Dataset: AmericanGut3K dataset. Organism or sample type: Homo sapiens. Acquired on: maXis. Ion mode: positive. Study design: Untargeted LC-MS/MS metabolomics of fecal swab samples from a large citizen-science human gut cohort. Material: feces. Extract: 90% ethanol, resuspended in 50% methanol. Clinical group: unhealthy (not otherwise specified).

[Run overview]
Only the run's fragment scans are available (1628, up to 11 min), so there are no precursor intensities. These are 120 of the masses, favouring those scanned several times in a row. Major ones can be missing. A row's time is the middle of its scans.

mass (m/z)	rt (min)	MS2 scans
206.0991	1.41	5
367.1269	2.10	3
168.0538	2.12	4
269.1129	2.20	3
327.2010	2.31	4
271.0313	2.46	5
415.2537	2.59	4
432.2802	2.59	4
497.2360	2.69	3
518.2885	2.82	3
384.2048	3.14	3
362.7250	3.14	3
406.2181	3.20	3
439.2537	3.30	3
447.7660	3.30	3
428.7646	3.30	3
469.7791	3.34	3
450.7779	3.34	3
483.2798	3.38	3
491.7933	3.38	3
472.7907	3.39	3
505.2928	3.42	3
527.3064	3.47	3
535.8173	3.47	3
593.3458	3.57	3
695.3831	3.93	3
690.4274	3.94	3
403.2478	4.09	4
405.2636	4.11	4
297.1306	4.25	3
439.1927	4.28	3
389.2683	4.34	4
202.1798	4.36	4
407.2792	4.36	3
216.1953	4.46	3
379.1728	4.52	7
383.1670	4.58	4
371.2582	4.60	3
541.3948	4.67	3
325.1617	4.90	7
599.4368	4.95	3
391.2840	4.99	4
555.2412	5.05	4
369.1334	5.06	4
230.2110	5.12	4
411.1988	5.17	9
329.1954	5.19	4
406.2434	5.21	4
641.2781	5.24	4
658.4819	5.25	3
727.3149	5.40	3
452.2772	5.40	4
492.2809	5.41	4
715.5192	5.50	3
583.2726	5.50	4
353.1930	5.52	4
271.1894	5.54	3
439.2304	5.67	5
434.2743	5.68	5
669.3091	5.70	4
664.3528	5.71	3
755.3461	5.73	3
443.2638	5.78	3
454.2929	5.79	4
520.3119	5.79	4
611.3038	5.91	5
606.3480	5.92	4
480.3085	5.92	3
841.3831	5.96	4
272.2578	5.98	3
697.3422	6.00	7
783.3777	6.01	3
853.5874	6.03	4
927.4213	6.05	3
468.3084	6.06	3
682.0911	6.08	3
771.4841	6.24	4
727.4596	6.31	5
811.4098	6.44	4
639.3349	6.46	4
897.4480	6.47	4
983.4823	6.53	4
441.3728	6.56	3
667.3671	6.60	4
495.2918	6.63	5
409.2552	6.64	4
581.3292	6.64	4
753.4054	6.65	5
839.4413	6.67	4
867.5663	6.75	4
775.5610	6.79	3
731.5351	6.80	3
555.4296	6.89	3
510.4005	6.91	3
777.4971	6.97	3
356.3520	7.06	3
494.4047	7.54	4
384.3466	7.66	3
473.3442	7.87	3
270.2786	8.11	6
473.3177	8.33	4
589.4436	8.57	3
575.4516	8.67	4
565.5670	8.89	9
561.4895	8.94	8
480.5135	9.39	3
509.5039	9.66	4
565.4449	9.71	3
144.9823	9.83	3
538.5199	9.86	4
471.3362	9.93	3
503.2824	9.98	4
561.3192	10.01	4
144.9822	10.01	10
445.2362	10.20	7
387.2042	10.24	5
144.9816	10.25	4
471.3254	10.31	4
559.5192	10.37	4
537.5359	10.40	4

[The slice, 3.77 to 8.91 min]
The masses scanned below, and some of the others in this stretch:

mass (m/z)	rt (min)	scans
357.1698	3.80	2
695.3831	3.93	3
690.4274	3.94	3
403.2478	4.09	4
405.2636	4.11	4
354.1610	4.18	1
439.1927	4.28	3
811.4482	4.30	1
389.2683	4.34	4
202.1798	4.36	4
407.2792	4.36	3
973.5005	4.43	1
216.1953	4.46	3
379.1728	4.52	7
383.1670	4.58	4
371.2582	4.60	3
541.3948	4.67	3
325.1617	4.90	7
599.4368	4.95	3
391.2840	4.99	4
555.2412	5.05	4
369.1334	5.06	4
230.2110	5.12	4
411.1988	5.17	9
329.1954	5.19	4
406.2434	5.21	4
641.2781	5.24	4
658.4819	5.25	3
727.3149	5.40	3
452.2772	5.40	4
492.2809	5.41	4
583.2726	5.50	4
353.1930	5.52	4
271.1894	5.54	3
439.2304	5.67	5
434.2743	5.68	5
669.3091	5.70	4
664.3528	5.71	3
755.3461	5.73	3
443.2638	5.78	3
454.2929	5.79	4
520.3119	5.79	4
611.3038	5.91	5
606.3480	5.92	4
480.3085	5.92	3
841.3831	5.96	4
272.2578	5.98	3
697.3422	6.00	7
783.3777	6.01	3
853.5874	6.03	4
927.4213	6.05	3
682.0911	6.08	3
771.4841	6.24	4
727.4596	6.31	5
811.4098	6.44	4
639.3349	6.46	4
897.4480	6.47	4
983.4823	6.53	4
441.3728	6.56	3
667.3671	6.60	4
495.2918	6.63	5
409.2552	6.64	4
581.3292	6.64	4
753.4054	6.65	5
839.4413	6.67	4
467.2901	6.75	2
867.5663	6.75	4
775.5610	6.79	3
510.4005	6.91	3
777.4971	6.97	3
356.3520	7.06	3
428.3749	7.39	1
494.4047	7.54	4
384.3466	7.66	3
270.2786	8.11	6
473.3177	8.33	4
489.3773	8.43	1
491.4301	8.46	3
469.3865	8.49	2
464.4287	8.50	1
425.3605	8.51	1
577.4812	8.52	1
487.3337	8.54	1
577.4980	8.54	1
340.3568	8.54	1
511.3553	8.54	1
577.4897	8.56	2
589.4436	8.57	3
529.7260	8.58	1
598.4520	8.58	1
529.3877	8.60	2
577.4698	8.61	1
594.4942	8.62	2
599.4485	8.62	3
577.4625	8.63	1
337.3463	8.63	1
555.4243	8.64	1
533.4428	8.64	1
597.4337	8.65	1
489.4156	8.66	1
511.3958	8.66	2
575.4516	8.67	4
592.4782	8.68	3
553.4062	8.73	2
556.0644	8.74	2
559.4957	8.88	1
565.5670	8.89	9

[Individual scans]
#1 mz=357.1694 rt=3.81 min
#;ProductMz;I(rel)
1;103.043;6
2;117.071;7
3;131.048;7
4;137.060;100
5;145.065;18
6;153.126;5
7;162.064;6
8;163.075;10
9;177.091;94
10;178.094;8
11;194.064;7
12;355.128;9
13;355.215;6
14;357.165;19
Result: [M+H-H2O]+ of C21H26O6; best candidate, uncertain: Hexahydrocurcumin, COc1cc(CCC(=O)CC(O)CCc2ccc(O)c(OC)c2)ccc1O. Class: Diarylheptanoids.
Peak assignments: m/z 131.048 C9H7O+; m/z 137.060 C8H9O2+; m/z 145.065 C10H9O+; m/z 153.126 C10H17O+; m/z 163.075 C10H11O2+; m/z 177.091 C11H13O2+; m/z 357.165 C21H25O5+ precursor
Possible structures (probability): Hexahydrocurcumin, COc1cc(CCC(=O)CC(O)CCc2ccc(O)c(OC)c2)ccc1O as [M+H-H2O]+, p=69%; Gingerenone A, COc1cc(CCC=CC(=O)CCc2ccc(O)c(OC)c2)ccc1O as [M+H]+, p=4%; not listed, p=27%

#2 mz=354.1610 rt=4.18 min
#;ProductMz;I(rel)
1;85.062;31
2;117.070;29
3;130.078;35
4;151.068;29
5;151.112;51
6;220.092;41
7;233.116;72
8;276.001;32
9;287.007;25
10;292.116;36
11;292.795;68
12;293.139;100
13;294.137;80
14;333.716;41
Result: Ion formula probably C16H26NaO7+. The selected precursor is its M+1 isotope peak.

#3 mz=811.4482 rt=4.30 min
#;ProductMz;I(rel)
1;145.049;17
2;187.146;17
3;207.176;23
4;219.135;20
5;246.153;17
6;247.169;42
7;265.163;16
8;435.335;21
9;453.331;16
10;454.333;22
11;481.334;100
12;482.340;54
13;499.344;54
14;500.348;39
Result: Tentatively Esculentoside C, COC(=O)C1(C)CCC2(C(=O)O)CCC3(C)C(=CCC4C5(C)CCC(OC6OCC(OC7OC(CO)C(O)C(O)C7O)C(O)C6O)C(C)(CO)C5CCC43C)C2C1 or a related isomer (C42H66O15, [M+H]+). Class: Prenol lipids.
Peak assignments: m/z 145.049 C6H9O4+; m/z 247.169 C16H23O2+; m/z 265.163 C12H25O6+; m/z 481.334 C24H49O9+; m/z 482.340 C31H46O4+•; m/z 500.348 C31H48O5+•
Possible structures for C42H66O15 [M+H]+ (probability): Esculentoside C, COC(=O)C1(C)CCC2(C(=O)O)CCC3(C)C(=CCC4C5(C)CCC(OC6OCC(OC7OC(CO)C(O)C(O)C7O)C(O)C6O)C(C)(CO)C5CCC43C)C2C1, p=33%; COC(=O)C1(C)CCC2(C(=O)OC3OC(CO)C(O)C(O)C3O)CCC3(C)C(=CCC4C5(C)CCC(OC6OCC(O)C(O)C6O)C(C)(CO)C5CCC43C)C2C1, p=20%; COC(=O)C1(C)CCC2(C(=O)O)CCC3(C)C(=CCC4C5(C)CCC(OC6OCC(O)C(O)C6OC6OC(CO)C(O)C(O)C6O)C(C)(CO)C5CCC43C)C2C1, p=10%; not listed, p=37%

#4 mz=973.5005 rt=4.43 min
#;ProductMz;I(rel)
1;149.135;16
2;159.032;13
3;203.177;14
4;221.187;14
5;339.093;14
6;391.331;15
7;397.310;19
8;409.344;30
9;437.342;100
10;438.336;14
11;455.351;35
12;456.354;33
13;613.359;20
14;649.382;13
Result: Likely formula C48H76O20 ([M+H]+, ion C48H77O20+). Class: Prenol lipids.
Peak assignments: m/z 339.093 C12H19O11+; m/z 397.310 C27H41O2+; m/z 409.344 C29H45O+; m/z 437.342 C30H45O2+; m/z 455.351 C30H47O3+; m/z 613.359 C32H53O11+; m/z 649.382 C32H57O13+
Possible structures for C48H76O20 [M+H]+ (probability): CC1(C)CCC2(C(=O)OC3OC(CO)C(O)C(O)C3O)CCC3(C)C(=CCC4C5(C)CCC(OC6OC(C(=O)O)C(O)C(O)C6OC6OC(CO)C(O)C(O)C6O)C(C)(CO)C5CCC43C)C2C1, p=15%; CC1(C)CCC2(C(=O)OC3OC(CO)C(O)C(O)C3O)CCC3(C)C(=CCC4C5(C)CCC(OC6OC(C(=O)O)C(O)C(OC7OC(CO)C(O)C(O)C7O)C6O)C(C)(CO)C5CCC43C)C2C1, p=15%; not listed, p=70%

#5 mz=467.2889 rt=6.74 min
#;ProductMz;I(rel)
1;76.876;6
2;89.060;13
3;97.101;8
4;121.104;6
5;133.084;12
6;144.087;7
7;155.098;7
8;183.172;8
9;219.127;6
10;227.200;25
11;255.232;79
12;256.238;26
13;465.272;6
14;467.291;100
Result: Tentatively Menaquinone-4, CC(C)=CCCC(C)=CCCC(C)=CCCC(C)=CCC1=C(C)C(=O)c2ccccc2C1=O or a related isomer (C31H40O2, [M+Na]+). A better scan would help confirm this.
Peak assignments: m/z 97.101 C7H13+; m/z 227.200 C14H27O2+; m/z 255.232 C16H31O2+; m/z 467.291 C31H40NaO2+ precursor
Possible structures for C31H40O2 [M+Na]+ (probability): Menaquinone-4, CC(C)=CCCC(C)=CCCC(C)=CCCC(C)=CCC1=C(C)C(=O)c2ccccc2C1=O, p=31%; not listed, p=69%

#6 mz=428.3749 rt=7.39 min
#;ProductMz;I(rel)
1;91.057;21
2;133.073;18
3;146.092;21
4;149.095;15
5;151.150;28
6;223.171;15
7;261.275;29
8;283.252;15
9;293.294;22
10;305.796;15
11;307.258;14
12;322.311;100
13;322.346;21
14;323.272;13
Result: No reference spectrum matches. Candidate ion formulas, none certain: C25H50NO4+, score 0.27. By mass alone: 146.092 C5H12N3O2+.

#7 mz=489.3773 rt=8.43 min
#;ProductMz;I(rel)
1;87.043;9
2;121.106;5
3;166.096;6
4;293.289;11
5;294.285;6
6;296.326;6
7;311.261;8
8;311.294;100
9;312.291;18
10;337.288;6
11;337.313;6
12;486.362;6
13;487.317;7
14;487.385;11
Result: Composition C27H53O7+; not identified further. A better scan would help confirm this.
Peak assignments: m/z 87.043 C4H7O2+; m/z 311.294 C20H39O2+

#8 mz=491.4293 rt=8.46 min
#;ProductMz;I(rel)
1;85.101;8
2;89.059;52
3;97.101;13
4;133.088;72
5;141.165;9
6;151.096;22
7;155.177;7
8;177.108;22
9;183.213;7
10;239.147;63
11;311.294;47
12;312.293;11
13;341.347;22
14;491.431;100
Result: Likely formula C28H58O6 ([M+H]+, ion C28H59O6+).

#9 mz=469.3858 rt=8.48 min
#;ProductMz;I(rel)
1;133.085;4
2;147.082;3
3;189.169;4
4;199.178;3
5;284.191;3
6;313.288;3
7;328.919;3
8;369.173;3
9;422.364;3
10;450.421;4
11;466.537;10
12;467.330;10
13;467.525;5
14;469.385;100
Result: Composition C26H54NaO5+; not identified further. Another ion of the same compound would help confirm this.

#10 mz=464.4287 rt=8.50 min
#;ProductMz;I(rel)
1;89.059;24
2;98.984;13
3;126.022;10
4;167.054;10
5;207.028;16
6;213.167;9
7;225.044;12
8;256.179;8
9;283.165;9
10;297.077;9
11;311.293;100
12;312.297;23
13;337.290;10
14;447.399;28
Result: Ion formula probably C26H58NO5+. A better scan would help confirm this. Some main peaks are unassigned, so the spectrum may be mixed.

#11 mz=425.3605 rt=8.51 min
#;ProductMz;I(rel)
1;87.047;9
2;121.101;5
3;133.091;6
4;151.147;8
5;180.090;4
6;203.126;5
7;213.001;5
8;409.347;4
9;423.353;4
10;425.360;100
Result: Ion formula probably C26H49O4+. A better scan would help confirm this.

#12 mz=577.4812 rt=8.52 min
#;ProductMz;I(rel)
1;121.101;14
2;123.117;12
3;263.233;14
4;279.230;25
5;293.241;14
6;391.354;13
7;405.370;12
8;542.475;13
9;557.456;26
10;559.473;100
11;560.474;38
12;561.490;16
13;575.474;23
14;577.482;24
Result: Composition C36H65O5+; not identified further.

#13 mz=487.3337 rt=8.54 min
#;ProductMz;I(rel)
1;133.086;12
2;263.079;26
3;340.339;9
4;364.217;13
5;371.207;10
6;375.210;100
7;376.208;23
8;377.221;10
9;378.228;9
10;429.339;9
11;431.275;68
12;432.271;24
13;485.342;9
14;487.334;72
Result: Composition C30H48O3P+; not identified further. A better scan would help confirm this.

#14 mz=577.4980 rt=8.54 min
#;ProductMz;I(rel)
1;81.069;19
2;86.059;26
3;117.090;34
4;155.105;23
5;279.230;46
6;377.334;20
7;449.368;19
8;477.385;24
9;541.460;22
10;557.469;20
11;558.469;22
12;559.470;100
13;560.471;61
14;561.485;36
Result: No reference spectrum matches. Formula: undetermined. Precursor loses NH3 to 560.471. By mass alone: 86.059 C4H8NO+, 81.069 C6H9+.

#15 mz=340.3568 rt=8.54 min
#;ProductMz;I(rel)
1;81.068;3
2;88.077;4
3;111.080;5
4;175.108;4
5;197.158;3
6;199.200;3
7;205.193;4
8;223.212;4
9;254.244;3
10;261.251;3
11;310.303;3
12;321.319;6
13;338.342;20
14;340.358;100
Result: Ion formula probably C22H46NO+.

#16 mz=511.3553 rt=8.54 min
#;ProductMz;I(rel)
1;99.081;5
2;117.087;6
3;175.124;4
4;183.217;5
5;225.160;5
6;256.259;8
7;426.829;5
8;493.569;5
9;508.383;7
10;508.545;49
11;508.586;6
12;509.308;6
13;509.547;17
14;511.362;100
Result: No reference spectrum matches. Formula: undetermined. By mass alone: 99.081 C6H11O+.

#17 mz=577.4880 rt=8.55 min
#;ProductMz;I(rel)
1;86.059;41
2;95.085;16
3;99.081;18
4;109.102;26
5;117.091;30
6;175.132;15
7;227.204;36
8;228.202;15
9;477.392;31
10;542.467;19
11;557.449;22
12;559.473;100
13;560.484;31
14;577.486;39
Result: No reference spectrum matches. Formula: undetermined. By mass alone: 109.102 C8H13+, 99.081 C6H11O+, 95.085 C7H11+, 86.059 C4H8NO+.

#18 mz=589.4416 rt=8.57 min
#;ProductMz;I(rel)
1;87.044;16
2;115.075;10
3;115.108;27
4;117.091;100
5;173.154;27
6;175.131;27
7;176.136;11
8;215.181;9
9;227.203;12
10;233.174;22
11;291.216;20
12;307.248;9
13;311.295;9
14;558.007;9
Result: Ion formula probably C36H61O6+. A better scan would help confirm this.
Peak assignments: m/z 87.044 C4H7O2+; m/z 115.075 C6H11O2+; m/z 117.091 C6H13O2+; m/z 173.154 C10H21O2+; m/z 175.131 C9H19O3+; m/z 233.174 C12H25O4+; m/z 291.216 C15H31O5+; m/z 307.248 C16H35O5+; m/z 311.295 C20H39O2+

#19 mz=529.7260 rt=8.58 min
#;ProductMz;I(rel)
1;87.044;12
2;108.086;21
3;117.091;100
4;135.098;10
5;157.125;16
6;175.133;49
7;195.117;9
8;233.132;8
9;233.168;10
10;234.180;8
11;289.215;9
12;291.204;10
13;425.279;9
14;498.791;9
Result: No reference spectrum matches. Formula: undetermined. By mass alone: 117.091 C6H13O2+, 87.044 C4H7O2+.

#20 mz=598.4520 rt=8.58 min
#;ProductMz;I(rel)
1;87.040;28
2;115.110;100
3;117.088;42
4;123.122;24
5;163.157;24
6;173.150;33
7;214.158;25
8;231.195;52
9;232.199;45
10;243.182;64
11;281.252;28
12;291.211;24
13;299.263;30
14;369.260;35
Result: Ion formula probably C30H64NO10+. A better scan would help confirm this. Some main peaks are unassigned, so the spectrum may be mixed.

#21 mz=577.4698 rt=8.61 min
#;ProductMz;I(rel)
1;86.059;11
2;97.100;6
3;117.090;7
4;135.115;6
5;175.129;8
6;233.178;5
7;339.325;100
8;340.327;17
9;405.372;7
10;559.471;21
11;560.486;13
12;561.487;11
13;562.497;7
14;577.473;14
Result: Ion formula probably C32H65O8+. A better scan would help confirm this.
Peak assignments: m/z 117.090 C6H13O2+; m/z 339.325 C22H43O2+; m/z 577.473 C32H65O8+ precursor
Possible structures for C32H64O8 [M+H]+ (probability): CCCCCCCCCCCCCCCCCC(=O)OCCCCOCCOCCOCCOCCOCCO, p=17%; CCCCCCCCC=CCCCCCCCCOCCOCCOCCOCCOCCOCCOCCO, p=3%; not listed, p=80%

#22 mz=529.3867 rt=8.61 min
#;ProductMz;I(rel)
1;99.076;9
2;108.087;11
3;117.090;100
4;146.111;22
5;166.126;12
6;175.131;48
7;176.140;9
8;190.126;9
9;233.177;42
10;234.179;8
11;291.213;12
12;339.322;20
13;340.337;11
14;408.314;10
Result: Ion formula probably C33H53O5+. A better scan would help confirm this.

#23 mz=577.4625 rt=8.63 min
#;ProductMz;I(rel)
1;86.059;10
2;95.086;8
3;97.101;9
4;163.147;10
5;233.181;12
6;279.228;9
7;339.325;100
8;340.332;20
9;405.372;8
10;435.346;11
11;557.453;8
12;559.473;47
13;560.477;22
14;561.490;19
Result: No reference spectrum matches. Formula: undetermined. By mass alone: 97.101 C7H13+, 95.086 C7H11+, 86.059 C4H8NO+.

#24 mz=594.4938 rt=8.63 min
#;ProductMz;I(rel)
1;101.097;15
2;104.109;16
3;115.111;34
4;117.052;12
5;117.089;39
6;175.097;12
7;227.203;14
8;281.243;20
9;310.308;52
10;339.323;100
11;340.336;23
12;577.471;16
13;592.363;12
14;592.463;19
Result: Ion formula probably C32H68NO8+. A better scan would help confirm this. Some main peaks are unassigned, so the spectrum may be mixed.

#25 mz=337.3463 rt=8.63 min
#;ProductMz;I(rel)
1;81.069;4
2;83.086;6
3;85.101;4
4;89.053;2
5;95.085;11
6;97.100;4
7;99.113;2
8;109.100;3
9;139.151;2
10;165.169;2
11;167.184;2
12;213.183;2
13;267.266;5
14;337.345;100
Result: Ion formula probably C23H45O+.
Peak assignments: m/z 81.069 C6H9+; m/z 83.086 C6H11+; m/z 85.101 C6H13+; m/z 95.085 C7H11+; m/z 97.100 C7H13+; m/z 109.100 C8H13+; m/z 267.266 C18H35O+; m/z 337.345 C23H45O+ precursor

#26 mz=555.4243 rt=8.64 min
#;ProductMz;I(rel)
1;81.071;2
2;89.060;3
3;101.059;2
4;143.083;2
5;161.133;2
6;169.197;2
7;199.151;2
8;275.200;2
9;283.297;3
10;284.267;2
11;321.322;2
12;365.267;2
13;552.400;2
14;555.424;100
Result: Composition C30H60NaO7+; not identified further. A better scan would help confirm this.

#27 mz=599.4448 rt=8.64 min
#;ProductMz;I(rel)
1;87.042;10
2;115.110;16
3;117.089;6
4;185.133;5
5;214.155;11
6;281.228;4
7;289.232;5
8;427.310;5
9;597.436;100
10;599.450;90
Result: Ion formula probably C32H64NaO8+. A better scan would help confirm this.

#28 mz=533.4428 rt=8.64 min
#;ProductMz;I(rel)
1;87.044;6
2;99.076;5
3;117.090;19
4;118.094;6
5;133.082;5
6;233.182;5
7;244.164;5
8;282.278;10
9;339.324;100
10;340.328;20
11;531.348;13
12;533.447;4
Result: Likely formula C30H60O7 ([M+H]+, ion C30H61O7+). A better scan would help confirm this.
Peak assignments: m/z 87.044 C4H7O2+; m/z 339.324 C22H43O2+
Possible structures for C30H60O7 [M+H]+ (probability): CCCCCCCCCCCCCCCCCCCC(=O)OCCOCCOCCOCCOCCO (in silico), p=16%; not listed, p=84%

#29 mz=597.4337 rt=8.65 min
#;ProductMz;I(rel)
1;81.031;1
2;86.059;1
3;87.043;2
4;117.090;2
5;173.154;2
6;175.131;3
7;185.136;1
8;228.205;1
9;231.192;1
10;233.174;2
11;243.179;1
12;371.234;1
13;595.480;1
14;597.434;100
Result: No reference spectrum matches. Formula: undetermined. By mass alone: 173.154 C10H21O2+, 86.059 C4H8NO+.

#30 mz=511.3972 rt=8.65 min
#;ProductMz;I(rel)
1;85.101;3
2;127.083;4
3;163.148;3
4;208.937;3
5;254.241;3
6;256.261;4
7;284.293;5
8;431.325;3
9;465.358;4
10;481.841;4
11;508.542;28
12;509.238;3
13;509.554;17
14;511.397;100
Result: Ion formula probably C28H56NaO6+. A better scan would help confirm this.

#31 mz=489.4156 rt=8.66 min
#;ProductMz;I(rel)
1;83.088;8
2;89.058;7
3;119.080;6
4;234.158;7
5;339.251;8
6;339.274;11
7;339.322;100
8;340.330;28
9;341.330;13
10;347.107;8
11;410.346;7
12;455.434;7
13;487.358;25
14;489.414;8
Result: Composition C28H57O6+; not identified further. A better scan would help confirm this. Some main peaks are unassigned, so the spectrum may be mixed.

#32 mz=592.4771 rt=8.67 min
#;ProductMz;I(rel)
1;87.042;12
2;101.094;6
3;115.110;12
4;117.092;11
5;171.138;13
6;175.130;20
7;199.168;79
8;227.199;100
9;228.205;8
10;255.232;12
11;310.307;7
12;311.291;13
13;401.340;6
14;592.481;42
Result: Ion formula probably C32H66NO8+. Another ion of the same compound would help confirm this.
Peak assignments: m/z 171.138 C10H19O2+; m/z 199.168 C12H23O2+; m/z 227.199 C14H27O2+; m/z 255.232 C16H31O2+; m/z 592.481 C32H66NO8+ precursor

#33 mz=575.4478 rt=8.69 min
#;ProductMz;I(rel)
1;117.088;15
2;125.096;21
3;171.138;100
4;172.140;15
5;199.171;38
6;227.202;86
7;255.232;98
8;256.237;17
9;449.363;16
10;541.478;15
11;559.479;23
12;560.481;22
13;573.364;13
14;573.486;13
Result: Ion formula probably C32H63O8+. A better scan would help confirm this.

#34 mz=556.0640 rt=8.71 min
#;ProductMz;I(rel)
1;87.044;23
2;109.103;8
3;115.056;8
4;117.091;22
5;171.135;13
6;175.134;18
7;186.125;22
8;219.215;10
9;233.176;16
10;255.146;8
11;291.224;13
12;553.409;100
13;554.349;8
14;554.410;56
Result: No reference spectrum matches. Formula: undetermined. By mass alone: 87.044 C4H7O2+.

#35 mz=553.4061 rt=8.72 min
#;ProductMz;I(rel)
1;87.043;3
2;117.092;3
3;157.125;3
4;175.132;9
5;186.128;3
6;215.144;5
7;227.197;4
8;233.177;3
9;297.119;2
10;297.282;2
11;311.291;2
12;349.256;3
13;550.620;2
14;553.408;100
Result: Ion formula probably C30H58NaO7+. Another ion of the same compound would help confirm this.

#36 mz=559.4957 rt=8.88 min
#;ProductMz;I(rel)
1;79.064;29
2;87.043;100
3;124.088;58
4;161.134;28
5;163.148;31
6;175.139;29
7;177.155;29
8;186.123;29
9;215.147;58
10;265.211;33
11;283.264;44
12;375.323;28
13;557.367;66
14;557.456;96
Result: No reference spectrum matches. Formula: undetermined. By mass alone: 163.148 C12H19+, 87.043 C4H7O2+.

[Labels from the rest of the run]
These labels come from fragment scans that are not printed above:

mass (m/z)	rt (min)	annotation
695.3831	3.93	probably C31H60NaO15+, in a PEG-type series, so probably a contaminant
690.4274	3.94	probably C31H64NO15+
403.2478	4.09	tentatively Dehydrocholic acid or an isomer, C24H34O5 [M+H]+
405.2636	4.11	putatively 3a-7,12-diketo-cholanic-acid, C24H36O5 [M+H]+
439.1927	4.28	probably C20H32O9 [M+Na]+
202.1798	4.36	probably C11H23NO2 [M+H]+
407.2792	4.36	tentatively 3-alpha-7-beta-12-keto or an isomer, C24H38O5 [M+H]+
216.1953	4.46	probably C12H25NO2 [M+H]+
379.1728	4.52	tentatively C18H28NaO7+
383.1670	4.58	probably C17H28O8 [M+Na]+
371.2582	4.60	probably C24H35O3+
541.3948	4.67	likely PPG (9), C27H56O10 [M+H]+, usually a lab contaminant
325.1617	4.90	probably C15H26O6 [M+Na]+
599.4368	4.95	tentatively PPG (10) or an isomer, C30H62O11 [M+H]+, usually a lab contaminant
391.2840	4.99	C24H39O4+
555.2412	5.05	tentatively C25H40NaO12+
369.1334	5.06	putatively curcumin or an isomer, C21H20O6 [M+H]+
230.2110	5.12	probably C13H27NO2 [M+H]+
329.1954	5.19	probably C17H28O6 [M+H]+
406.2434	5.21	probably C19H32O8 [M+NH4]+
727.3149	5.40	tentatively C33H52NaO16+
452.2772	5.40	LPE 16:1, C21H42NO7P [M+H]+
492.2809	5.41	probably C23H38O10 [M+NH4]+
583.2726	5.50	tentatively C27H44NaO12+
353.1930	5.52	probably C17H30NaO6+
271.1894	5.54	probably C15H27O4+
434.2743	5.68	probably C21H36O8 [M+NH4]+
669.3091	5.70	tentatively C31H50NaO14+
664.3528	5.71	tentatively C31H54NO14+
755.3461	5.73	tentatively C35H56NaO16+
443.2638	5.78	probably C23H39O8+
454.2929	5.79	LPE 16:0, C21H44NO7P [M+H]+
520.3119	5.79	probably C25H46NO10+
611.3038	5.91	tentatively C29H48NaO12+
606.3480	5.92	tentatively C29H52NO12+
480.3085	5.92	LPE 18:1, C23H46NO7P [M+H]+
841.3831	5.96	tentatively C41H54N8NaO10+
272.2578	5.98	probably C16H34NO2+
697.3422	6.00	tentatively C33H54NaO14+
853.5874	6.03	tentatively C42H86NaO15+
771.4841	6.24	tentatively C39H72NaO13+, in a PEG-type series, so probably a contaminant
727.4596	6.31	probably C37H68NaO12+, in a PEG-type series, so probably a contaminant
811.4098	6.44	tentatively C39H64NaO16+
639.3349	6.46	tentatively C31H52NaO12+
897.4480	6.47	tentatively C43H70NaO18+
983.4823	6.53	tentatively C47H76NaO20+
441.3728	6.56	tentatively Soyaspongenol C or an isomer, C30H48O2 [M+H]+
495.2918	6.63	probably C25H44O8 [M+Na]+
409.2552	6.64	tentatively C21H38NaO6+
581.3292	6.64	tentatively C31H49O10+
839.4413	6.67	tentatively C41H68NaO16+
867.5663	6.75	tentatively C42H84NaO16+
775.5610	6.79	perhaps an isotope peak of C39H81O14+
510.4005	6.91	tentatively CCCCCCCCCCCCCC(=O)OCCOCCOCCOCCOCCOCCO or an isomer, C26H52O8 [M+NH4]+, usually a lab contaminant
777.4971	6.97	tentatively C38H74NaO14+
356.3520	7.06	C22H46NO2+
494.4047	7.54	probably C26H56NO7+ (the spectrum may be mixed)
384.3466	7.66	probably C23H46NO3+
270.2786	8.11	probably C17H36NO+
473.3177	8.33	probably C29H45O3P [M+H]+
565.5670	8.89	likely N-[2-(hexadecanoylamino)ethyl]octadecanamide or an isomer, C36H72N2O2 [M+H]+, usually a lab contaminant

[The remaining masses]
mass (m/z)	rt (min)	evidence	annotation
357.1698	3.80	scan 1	tentatively Hexahydrocurcumin, C21H26O6 [M+H-H2O]+
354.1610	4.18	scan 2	perhaps an isotope peak of C16H26NaO7+
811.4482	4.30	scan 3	tentatively Esculentoside C or an isomer, C42H66O15 [M+H]+
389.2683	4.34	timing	probably [M+H-H2O]+ of the molecule that gives 407.2792 (tentatively 3-alpha-7-beta-12-keto or an isomer)
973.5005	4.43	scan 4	probably C48H76O20 [M+H]+
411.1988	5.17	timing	probably [M+Na]+ of the molecule that gives 406.2434 (C19H32O8)
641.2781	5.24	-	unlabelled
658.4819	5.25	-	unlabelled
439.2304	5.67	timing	probably [M+Na]+ of the molecule that gives 434.2743 (C21H36O8)
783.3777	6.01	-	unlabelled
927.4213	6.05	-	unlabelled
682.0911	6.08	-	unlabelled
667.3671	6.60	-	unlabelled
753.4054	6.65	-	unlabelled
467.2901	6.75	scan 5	tentatively Menaquinone-4 or an isomer, C31H40O2 [M+Na]+
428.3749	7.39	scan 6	unlabelled
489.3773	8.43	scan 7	probably C27H53O7+
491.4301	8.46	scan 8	probably C28H58O6 [M+H]+
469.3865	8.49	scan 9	probably C26H54NaO5+
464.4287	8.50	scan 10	tentatively C26H58NO5+ (the spectrum may be mixed)
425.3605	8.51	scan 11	tentatively C26H49O4+
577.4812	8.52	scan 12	probably C36H65O5+
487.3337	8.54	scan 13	probably C30H48O3P+
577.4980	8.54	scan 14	unlabelled
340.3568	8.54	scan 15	tentatively C22H46NO+
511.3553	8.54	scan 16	unlabelled
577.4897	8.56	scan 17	unlabelled
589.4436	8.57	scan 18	tentatively C36H61O6+
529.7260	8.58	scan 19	unlabelled
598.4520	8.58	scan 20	tentatively C30H64NO10+ (the spectrum may be mixed)
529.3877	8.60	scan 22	tentatively C33H53O5+
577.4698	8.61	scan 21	tentatively C32H65O8+
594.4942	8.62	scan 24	tentatively C32H68NO8+ (the spectrum may be mixed)
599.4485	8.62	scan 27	tentatively C32H64NaO8+
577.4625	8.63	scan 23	unlabelled
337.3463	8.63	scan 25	tentatively C23H45O+
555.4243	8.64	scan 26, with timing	probably [M+Na]+ of the molecule that gives 533.4428 (C30H60O7)
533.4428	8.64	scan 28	probably C30H60O7 [M+H]+
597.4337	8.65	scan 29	unlabelled
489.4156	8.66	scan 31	probably C28H57O6+ (the spectrum may be mixed)
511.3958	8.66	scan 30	tentatively C28H56NaO6+
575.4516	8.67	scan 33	tentatively C32H63O8+
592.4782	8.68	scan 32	tentatively C32H66NO8+
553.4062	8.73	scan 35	tentatively C30H58NaO7+
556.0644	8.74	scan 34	unlabelled
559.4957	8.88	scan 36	unlabelled

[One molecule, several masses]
- At 4.36 min, 2 masses probably come from one molecule, tentatively 3-alpha-7-beta-12-keto or an isomer (C24H38O5): 407.2792 [M+H]+ and 389.2683 [M+H-H2O]+.
- At 5.21 min, 2 masses probably come from one molecule, C19H32O8: 406.2434 [M+NH4]+ and 411.1988 [M+Na]+.
- At 5.68 min, 2 masses probably come from one molecule, C21H36O8: 434.2743 [M+NH4]+ and 439.2304 [M+Na]+.
- At 8.64 min, 2 masses probably come from one molecule, C30H60O7: 533.4428 [M+H]+ and 555.4243 [M+Na]+.